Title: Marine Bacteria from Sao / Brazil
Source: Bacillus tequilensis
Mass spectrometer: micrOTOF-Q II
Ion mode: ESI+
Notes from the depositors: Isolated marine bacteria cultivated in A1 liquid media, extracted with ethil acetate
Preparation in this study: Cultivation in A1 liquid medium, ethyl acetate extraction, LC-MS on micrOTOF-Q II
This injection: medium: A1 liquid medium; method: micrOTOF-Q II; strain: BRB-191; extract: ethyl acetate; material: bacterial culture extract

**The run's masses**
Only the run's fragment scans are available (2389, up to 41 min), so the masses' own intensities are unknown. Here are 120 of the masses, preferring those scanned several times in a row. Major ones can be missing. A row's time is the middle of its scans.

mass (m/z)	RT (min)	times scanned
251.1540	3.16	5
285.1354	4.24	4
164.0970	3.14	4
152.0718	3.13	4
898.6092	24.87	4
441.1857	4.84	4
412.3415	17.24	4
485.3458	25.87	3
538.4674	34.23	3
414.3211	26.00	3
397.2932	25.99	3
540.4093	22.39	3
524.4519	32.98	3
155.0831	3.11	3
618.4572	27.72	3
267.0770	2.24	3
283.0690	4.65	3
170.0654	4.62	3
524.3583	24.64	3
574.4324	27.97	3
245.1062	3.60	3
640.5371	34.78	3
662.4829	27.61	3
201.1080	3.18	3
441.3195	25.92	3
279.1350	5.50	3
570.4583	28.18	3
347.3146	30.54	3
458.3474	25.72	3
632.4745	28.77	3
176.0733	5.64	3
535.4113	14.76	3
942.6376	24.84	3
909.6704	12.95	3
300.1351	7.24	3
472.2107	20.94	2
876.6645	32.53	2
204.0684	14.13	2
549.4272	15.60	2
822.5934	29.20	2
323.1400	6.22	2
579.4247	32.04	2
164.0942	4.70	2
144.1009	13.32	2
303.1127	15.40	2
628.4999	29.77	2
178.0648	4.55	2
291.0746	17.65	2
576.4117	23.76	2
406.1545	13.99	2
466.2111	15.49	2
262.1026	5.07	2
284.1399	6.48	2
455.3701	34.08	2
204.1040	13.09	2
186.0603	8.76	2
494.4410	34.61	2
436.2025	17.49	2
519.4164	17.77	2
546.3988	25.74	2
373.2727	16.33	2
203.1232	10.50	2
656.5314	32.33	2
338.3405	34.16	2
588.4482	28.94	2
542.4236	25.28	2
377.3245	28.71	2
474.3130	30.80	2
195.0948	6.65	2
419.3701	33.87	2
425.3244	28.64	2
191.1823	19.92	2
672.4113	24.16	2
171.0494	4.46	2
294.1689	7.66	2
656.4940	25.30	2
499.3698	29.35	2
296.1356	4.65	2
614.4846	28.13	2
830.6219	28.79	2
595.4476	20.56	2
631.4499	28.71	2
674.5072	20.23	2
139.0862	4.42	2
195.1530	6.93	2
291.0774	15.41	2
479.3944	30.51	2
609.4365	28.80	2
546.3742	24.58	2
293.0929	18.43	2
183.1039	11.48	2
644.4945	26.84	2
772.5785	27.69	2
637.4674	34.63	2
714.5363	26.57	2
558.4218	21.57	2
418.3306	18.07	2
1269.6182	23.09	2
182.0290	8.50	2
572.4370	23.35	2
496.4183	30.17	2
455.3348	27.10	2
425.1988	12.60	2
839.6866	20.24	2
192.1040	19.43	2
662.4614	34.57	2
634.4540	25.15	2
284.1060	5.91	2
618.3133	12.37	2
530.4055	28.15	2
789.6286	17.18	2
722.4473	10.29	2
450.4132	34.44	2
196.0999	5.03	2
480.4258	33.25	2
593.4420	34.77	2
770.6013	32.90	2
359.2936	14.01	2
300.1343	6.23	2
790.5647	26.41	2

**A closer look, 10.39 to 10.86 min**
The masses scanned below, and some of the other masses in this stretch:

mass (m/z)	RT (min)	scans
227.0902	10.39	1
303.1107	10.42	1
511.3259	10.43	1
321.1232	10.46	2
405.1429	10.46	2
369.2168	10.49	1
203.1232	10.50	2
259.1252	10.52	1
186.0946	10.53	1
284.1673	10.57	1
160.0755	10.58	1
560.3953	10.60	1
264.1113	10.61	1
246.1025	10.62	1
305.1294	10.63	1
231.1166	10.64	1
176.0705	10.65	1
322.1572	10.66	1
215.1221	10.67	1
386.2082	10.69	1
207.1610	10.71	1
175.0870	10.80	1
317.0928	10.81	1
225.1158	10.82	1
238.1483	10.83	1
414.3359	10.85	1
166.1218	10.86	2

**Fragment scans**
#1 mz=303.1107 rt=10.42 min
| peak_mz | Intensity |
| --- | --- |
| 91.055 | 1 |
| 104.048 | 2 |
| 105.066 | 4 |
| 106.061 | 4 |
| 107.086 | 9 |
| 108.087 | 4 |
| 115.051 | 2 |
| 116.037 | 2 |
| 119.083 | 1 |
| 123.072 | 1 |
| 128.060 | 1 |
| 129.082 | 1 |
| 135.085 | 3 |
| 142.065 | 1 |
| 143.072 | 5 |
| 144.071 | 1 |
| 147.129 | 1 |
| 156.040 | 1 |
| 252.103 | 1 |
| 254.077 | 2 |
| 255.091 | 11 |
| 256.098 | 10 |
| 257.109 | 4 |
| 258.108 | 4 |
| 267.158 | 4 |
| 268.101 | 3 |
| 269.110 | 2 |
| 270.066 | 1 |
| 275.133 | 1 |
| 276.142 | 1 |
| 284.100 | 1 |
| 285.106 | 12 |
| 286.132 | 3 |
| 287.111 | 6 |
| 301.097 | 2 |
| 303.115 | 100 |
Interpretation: Low-mass fragments fit 142.065 C10H8N+, 107.086 C8H11+. Formula: undetermined. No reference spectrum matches.

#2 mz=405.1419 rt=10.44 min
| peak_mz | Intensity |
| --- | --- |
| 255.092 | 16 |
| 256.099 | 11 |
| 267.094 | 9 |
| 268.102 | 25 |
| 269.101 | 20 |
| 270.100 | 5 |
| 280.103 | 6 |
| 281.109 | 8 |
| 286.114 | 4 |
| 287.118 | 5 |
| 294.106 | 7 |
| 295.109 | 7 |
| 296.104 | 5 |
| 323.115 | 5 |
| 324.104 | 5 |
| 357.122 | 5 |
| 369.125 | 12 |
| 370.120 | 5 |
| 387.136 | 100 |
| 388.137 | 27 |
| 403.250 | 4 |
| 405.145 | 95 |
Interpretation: Ion C23H21N2O5+, likely [M+H]+ of C23H20N2O5; structure open. This scan alone may not settle the call.
Peaks:
  255.092: C18H11N2+
  267.094: C12H15N2O5+
  287.118: C19H15N2O+
  296.104: C21H14NO+
  323.115: C22H15N2O+
  357.122: C22H17N2O3+
  369.125: C23H17N2O3+
  387.136: C23H19N2O4+
  405.145: C23H21N2O5+ precursor
Possible structures for C23H20N2O5 [M+H]+ (probability):
  CC(=O)C1=C(O)C(=O)N(CCc2c[nH]c3ccccc23)C1c1ccc(C(=O)O)cc1: 0.16
  CC(=O)C1C(=O)C(=O)N(CCc2c[nH]c3ccccc23)C1c1ccccc1C(=O)O: 0.11
  CC(=O)C1=C(O)C(=O)N(CCc2c[nH]c3ccccc23)C1c1ccccc1C(=O)O: 0.09
  other: 0.64

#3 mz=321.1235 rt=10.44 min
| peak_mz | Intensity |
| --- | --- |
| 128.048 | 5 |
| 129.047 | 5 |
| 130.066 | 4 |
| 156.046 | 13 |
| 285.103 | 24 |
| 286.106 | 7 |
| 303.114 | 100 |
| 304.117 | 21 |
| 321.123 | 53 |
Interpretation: Ion C19H17N2O3+, likely [M+H]+ of C19H16N2O3; structure open.
Peaks:
  128.048: C9H6N+
  130.066: C9H8N+
  285.103: C19H13N2O+
  303.114: C19H15N2O2+
  321.123: C19H17N2O3+ precursor

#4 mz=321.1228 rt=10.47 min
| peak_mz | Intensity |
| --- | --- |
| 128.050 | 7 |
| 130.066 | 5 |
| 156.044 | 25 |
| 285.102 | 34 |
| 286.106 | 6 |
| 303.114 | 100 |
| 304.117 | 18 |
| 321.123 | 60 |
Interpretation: Best ion formula, uncertain: C19H17N2O3+.
Peaks:
  128.050: C9H6N+
  130.066: C9H8N+
  156.044: C10H6NO+
  285.102: C19H13N2O+
  303.114: C19H15N2O2+
  321.123: C19H17N2O3+ precursor

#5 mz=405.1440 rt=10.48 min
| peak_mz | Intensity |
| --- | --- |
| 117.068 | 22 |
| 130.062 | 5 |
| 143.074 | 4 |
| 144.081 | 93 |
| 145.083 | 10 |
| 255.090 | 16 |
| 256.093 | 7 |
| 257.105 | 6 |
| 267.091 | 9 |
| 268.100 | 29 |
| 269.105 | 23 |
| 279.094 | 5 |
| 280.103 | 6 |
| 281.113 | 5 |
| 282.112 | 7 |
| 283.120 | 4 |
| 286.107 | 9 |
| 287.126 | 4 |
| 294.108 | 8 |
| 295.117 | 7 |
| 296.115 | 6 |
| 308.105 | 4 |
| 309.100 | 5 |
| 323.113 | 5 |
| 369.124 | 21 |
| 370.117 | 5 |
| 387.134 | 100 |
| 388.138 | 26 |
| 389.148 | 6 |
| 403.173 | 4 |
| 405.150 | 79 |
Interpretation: Losses from the precursor: H2O to 387.134, 2 H2O to 369.124. Tentative formulas, best first: C23H21N2O5+ 0.73. If C23H21N2O5+: fragment formulas: 387.134 C23H19N2O4+, 369.124 C23H17N2O3+, 309.100 C21H13N2O+, 308.105 C22H14NO+, 294.108 C18H16NO3+, 286.107 C16H16NO4+, 283.120 C20H15N2+, 282.112 C17H16NO3+, 279.094 C13H15N2O5+, 269.105 C19H13N2+, 267.091 C19H11N2+, 257.105 C18H13N2+, 255.090 C18H11N2+, 144.081 C10H10N+, 117.068 C9H9+. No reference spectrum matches.

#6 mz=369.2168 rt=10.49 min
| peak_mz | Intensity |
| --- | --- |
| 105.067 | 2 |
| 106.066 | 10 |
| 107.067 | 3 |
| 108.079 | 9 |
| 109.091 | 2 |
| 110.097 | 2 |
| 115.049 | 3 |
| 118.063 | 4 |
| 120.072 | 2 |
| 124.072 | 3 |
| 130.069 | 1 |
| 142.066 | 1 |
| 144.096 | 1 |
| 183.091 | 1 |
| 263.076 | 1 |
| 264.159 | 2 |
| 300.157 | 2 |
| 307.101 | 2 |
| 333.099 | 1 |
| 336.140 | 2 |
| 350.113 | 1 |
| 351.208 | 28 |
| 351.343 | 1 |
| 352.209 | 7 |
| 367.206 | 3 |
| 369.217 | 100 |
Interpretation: Ion C22H29N2O3+, likely [M+H]+ of C22H28N2O3; structure open.
Peaks:
  105.067: C3H9N2O2+
  106.066: C7H8N+
  108.079: C7H10N+
  110.097: C7H12N+
  115.049: C4H7N2O2+
  118.063: C8H8N+
  142.066: C10H8N+
  183.091: C12H11N2+
  264.159: C15H22NO3+
  300.157: C18H22NO3+
  351.208: C22H27N2O2+
  369.217: C22H29N2O3+ precursor

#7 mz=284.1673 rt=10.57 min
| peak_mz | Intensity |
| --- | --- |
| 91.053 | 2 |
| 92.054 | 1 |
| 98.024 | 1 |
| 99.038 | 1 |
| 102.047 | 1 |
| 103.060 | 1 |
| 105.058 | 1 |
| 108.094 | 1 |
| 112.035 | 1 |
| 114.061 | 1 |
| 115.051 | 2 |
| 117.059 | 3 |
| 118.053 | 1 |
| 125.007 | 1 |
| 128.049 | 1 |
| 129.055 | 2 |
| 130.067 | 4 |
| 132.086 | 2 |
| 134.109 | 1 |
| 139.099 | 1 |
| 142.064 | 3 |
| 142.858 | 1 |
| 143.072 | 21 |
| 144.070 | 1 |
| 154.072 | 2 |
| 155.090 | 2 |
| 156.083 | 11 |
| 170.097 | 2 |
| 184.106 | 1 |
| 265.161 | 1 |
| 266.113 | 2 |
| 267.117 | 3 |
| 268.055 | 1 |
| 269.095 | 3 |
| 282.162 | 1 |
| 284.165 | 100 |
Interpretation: Low-mass fragments fit 128.049 C9H6N+, 98.024 C4H4NO2+. Tentative formulas, best first: C15H26NO2S+ 0.26. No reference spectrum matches.

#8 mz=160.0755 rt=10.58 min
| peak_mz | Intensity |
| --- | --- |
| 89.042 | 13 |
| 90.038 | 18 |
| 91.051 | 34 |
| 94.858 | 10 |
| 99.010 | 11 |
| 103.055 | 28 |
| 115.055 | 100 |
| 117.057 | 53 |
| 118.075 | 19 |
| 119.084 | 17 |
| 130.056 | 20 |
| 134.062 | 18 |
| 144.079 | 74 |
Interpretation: Ion C10H10NO+, likely [M+H]+ of C10H9NO; structure open. Some main peaks are unassigned, so the spectrum may be mixed.

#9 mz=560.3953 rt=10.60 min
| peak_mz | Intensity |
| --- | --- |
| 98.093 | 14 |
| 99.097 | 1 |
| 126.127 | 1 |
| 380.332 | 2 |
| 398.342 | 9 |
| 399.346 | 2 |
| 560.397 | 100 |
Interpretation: Best ion formula, uncertain: C33H54NO6+.

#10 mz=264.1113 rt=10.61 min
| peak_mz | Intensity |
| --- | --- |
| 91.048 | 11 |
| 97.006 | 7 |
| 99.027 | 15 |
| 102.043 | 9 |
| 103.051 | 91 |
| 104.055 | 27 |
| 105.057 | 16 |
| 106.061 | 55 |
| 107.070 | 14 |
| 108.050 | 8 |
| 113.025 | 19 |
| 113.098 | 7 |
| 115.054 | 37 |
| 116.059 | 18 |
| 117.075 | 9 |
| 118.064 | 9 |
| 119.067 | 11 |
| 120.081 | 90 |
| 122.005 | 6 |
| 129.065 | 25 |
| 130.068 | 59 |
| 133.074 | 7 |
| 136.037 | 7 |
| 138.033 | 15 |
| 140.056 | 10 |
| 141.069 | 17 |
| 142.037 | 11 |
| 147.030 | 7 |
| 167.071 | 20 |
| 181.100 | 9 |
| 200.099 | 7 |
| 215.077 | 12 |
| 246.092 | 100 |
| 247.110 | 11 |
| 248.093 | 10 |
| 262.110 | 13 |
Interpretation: Low-mass fragments fit 115.054 C9H7+, 107.070 C4H11O3+. Formula: undetermined. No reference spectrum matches.

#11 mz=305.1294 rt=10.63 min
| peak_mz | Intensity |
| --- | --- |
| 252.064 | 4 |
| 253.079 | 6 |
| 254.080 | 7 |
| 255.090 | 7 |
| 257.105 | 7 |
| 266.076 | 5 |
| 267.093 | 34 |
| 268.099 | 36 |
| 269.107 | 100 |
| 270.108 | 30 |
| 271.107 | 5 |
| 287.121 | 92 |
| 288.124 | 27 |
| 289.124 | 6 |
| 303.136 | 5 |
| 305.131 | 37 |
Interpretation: Best ion formula, uncertain: C19H17N2O2+.

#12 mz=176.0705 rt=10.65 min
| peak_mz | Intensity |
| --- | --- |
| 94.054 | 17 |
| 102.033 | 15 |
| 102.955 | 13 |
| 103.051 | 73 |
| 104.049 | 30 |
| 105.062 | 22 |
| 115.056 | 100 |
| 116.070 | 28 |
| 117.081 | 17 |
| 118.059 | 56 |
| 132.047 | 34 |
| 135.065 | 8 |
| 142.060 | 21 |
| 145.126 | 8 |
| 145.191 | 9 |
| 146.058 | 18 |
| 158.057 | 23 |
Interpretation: Ion C10H10NO2+, likely [M+H]+ of C10H9NO2; structure open. Some main peaks are unassigned, so the spectrum may be mixed.

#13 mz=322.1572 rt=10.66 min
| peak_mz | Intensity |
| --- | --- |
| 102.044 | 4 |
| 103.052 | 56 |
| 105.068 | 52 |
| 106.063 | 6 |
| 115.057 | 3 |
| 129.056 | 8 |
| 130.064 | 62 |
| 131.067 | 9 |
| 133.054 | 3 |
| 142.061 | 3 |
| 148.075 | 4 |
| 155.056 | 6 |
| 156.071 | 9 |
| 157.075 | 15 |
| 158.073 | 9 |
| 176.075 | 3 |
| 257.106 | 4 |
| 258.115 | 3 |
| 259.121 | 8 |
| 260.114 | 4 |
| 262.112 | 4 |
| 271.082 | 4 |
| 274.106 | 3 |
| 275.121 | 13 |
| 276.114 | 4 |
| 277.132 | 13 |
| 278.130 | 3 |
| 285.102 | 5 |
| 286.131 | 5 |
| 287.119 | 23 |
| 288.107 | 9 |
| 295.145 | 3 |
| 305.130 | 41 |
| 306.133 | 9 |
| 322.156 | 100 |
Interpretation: Losses from the precursor: NH3 to 305.130, H2O + NH3 to 287.119, CH3NO to 277.132. Tentative formulas, best first: C19H20N3O2+ 0.32. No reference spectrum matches.

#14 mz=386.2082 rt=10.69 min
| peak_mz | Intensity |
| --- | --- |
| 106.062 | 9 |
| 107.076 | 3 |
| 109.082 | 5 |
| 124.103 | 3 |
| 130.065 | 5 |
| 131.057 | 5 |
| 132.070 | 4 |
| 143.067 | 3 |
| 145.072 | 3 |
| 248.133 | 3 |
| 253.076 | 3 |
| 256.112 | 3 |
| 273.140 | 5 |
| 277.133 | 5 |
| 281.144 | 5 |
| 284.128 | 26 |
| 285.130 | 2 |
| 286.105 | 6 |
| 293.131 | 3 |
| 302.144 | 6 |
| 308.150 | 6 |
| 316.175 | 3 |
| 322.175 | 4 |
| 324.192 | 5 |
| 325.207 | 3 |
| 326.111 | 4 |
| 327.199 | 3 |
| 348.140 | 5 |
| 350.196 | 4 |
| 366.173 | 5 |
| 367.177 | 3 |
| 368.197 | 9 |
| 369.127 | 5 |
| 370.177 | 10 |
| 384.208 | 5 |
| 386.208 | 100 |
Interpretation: Losses from the precursor: H2O to 368.197. Tentative formulas, best first: C19H33NO5P+ 0.81. If right, neutral C19H32NO5P, [M+H]+. If C19H33NO5P+: assigned ions: 370.177 C18H29NO5P+, 368.197 C19H31NO4P+, 322.175 C14H29NO5P+, 293.131 C16H22O3P+, 130.065 C9H8N+. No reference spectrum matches.

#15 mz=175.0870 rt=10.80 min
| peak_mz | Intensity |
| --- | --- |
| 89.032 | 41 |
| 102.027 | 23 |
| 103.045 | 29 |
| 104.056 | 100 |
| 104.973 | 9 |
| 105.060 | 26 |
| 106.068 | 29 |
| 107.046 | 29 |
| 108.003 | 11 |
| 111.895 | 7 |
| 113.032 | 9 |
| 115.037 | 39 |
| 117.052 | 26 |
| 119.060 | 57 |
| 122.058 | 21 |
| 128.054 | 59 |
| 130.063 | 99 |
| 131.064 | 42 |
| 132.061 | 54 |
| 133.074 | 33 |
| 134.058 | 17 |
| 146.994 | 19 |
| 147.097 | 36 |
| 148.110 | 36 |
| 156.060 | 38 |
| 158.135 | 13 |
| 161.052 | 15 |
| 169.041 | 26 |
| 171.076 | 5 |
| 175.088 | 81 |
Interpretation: Formula: undetermined. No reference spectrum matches.

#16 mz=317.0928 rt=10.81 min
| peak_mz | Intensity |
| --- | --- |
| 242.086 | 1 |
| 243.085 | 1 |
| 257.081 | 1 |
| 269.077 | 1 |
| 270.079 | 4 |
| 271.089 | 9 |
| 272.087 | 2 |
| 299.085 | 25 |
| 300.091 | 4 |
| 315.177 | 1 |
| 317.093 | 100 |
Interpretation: Tentative formulas, best first: C16H17N2O3S+ 0.29. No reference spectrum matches.

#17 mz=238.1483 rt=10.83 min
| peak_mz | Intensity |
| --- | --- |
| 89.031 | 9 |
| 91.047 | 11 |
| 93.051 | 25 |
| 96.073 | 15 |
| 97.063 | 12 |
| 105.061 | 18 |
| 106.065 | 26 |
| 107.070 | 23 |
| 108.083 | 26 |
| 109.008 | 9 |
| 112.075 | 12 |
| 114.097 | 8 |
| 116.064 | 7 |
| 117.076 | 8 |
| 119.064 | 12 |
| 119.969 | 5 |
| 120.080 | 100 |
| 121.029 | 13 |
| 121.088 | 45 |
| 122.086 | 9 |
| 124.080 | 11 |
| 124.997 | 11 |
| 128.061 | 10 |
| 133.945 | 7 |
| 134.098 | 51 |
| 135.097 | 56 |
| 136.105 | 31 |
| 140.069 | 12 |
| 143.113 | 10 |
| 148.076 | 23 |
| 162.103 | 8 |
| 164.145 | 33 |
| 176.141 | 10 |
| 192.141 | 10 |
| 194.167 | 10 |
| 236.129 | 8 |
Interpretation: Losses from the precursor: CH2O2 to 192.141, C2H2O3 to 164.145. Low-mass fragments fit 107.070 C4H11O3+. Formula: undetermined. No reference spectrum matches.

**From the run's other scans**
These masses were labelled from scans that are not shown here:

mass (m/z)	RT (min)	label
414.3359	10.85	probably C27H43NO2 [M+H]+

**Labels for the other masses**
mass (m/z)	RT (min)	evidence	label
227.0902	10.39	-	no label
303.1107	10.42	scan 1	no label
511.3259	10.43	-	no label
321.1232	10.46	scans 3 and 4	probably C19H16N2O3 [M+H]+
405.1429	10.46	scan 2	probably C23H20N2O5 [M+H]+
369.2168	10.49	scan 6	probably C22H28N2O3 [M+H]+
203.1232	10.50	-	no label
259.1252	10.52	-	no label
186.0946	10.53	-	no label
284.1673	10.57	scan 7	no label
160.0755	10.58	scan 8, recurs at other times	probably C10H9NO [M+H]+ (the spectrum may be mixed) (perhaps background, or a peak's tail)
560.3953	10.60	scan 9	tentatively C33H54NO6+
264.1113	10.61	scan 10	no label
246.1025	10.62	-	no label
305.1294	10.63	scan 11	tentatively C19H17N2O2+
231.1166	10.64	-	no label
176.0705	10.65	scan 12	probably C10H9NO2 [M+H]+ (the spectrum may be mixed)
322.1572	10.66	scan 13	no label
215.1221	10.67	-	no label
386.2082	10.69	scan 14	no label
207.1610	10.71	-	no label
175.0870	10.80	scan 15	no label
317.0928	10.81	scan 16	no label
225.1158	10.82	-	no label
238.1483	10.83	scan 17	no label
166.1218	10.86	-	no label